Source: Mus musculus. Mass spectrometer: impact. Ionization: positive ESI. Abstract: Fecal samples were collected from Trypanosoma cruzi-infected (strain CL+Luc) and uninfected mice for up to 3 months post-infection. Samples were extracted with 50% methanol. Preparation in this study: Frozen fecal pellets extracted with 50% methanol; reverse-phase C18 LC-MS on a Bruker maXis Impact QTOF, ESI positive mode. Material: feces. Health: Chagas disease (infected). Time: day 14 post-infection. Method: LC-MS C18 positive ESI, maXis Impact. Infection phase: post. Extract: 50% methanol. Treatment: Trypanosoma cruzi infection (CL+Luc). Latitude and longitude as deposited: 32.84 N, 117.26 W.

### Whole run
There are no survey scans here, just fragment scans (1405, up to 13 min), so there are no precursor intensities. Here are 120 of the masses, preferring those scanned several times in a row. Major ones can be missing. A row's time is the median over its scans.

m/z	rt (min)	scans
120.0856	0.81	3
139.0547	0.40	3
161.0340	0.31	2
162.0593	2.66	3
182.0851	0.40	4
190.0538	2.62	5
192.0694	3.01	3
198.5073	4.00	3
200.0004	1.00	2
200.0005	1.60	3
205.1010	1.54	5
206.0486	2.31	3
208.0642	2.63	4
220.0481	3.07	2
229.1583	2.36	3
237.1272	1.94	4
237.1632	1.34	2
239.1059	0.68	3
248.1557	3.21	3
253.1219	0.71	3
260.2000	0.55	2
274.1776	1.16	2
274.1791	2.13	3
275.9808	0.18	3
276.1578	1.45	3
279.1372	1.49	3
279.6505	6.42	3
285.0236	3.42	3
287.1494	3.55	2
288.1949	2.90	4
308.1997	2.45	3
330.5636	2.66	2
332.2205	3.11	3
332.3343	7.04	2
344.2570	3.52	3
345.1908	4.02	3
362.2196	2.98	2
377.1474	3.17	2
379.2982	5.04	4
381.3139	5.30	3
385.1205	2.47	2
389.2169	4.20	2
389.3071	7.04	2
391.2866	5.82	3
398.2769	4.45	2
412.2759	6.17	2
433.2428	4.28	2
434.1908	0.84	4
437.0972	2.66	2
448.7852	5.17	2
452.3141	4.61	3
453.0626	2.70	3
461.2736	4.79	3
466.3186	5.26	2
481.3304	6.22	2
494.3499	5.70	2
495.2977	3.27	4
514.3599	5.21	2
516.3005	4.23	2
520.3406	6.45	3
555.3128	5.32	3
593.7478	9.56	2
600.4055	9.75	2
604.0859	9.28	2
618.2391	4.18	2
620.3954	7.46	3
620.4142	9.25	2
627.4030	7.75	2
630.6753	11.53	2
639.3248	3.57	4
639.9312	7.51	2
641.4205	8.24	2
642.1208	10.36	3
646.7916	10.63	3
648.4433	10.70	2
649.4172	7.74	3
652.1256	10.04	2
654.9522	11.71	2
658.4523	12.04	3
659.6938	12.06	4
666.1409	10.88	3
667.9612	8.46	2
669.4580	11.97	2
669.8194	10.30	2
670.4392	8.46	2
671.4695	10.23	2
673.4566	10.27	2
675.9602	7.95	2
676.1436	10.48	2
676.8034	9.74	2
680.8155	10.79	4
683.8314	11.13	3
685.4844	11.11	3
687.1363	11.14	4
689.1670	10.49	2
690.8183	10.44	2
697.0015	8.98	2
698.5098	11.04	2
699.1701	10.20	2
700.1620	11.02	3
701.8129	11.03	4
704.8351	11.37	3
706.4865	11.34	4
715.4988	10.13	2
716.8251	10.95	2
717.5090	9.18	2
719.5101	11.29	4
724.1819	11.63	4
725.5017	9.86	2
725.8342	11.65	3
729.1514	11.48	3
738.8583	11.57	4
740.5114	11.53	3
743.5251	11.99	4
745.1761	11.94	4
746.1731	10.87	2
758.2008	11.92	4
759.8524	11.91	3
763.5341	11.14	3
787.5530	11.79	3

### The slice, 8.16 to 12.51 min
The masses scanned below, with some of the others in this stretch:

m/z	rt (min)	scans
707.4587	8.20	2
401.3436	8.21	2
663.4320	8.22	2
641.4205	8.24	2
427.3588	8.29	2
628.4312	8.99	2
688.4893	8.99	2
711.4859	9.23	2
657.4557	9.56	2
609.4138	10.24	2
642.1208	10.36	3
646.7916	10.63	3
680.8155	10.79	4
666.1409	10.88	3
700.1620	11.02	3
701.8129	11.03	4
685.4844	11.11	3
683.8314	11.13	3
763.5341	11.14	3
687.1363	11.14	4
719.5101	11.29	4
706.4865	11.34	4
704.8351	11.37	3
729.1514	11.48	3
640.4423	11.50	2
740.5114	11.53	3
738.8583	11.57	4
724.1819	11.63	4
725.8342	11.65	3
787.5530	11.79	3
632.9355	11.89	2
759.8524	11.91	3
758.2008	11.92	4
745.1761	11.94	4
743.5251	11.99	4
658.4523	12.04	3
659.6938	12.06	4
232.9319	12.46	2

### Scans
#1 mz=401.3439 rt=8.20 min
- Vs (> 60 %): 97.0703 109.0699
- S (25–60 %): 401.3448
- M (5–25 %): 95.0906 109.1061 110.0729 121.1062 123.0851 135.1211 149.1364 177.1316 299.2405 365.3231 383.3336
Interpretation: Ion C27H45O2+, likely [M+H]+ of C27H44O2; structure open. Some main peaks are unassigned, so the spectrum may be mixed.

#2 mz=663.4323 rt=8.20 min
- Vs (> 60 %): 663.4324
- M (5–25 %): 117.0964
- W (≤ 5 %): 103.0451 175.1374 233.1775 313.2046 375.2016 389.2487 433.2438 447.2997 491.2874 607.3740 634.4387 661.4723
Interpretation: Precursor loses C4H8 to 607.3740.

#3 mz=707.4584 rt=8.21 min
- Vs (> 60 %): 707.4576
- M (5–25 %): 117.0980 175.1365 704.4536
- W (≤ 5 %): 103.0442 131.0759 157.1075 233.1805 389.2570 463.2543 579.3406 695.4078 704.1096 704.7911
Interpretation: Ion formula probably C34H68NaO13+. This scan alone may not settle the call.

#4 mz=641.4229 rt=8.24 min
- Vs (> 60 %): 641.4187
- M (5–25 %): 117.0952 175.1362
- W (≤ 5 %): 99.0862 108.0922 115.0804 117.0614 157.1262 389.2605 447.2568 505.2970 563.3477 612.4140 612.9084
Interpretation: Unknown.

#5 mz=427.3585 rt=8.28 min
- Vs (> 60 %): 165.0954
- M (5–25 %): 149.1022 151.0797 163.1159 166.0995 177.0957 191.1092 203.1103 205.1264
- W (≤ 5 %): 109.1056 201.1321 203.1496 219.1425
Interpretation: Composition C29H47O2+; not identified further. This scan alone may not settle the call. Some main peaks are unassigned, so the spectrum may be mixed.

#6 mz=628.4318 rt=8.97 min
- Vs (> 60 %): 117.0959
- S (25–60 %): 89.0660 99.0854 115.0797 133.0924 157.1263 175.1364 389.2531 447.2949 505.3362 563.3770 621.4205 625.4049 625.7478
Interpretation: Likely siloxane background ion. This scan alone may not settle the call. (p = 0.93)

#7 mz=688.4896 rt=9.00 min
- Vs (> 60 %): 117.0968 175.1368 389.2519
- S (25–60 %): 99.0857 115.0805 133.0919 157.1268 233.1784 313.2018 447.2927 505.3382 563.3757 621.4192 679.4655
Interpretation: Ion formula probably C33H70NO13+. This spectrum alone may not be enough to confirm it. Some main peaks are unassigned, so the spectrum may be mixed.

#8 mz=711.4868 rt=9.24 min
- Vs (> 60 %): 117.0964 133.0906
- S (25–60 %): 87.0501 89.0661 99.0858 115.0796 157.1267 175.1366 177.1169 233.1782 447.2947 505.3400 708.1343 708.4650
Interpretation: Unassigned.

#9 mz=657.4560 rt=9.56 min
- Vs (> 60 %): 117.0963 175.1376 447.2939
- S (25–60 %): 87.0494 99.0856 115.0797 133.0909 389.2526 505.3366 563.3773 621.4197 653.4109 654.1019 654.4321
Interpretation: Ion formula probably C34H66NaO10+. This spectrum alone may not be enough to confirm it. Some main peaks are unassigned, so the spectrum may be mixed.

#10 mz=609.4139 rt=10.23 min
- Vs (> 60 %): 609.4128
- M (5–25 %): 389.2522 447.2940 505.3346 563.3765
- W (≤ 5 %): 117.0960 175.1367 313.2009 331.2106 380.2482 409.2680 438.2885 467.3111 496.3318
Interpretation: Precursor loses C2H6O to 563.3765.

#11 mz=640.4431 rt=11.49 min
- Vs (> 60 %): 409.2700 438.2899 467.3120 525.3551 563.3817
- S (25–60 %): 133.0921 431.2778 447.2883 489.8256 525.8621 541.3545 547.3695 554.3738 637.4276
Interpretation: Ion formula probably C35H62NO9+. (p = 0.66).
Fragment ions: m/z 563.3817 C32H53NO7+• | m/z 554.3738 C30H52NO8+ (C5H10O lost) | m/z 547.3695 C32H51O7+ | m/z 541.3545 C33H49O6+ | m/z 438.2899 C24H40NO6+

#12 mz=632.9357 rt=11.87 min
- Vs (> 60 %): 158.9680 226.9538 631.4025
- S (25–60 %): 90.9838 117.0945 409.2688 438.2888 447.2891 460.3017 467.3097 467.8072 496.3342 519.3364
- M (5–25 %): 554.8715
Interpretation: Likely inorganic or metal-containing ion. This scan alone may not settle the call. (p = 0.78)

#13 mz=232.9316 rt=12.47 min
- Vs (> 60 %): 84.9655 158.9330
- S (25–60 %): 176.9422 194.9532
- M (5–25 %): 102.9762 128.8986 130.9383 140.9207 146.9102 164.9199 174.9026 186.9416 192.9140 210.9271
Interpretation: Likely inorganic or metal-containing ion. (p = 0.80)

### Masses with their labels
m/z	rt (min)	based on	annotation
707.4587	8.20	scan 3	tentatively C34H68NaO13+, in a PEG-type series, so probably a contaminant
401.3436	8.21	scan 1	probably C27H44O2 [M+H]+ (the spectrum may be mixed)
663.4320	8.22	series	probably an ethoxylated polymer, one of a series with steps of C2H4O
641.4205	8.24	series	probably an ethoxylated polymer, one of a series with steps of C2H4O
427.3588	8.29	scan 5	probably C29H47O2+ (the spectrum may be mixed)
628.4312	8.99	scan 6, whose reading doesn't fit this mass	probably an ethoxylated polymer, one of a series with steps of C2H4O
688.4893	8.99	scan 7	tentatively C33H70NO13+ (the spectrum may be mixed)
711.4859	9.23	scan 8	not assigned
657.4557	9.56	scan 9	tentatively C34H66NaO10+ (the spectrum may be mixed), in a PEG-type series, so probably a contaminant
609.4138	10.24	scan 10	not assigned
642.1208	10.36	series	probably an ethoxylated polymer, one of a series with steps of C2H4O
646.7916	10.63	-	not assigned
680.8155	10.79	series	probably an ethoxylated polymer, one of a series with steps of C2H4O
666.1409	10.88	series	probably an ethoxylated polymer, one of a series with steps of C2H4O
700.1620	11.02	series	probably an ethoxylated polymer, one of a series with steps of C2H4O
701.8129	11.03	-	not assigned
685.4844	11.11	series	probably an ethoxylated polymer, one of a series with steps of C2H4O
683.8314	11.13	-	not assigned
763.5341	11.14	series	probably an ethoxylated polymer, one of a series with steps of C2H4O
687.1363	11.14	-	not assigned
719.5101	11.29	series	probably an ethoxylated polymer, one of a series with steps of C2H4O
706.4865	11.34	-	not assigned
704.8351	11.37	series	probably an ethoxylated polymer, one of a series with steps of C2H4O
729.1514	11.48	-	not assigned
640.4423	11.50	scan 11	tentatively C35H62NO9+
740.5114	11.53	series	probably an ethoxylated polymer, one of a series with steps of C2H4O
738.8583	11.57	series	probably an ethoxylated polymer, one of a series with steps of C2H4O
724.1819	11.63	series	probably an ethoxylated polymer, one of a series with steps of C2H4O
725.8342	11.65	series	probably an ethoxylated polymer, one of a series with steps of C2H4O
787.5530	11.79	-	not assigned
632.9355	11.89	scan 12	probably an inorganic or metal-containing ion
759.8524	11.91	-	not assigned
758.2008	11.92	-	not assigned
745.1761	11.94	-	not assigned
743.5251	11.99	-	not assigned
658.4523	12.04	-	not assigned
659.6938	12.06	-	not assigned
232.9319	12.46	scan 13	probably an inorganic or metal-containing ion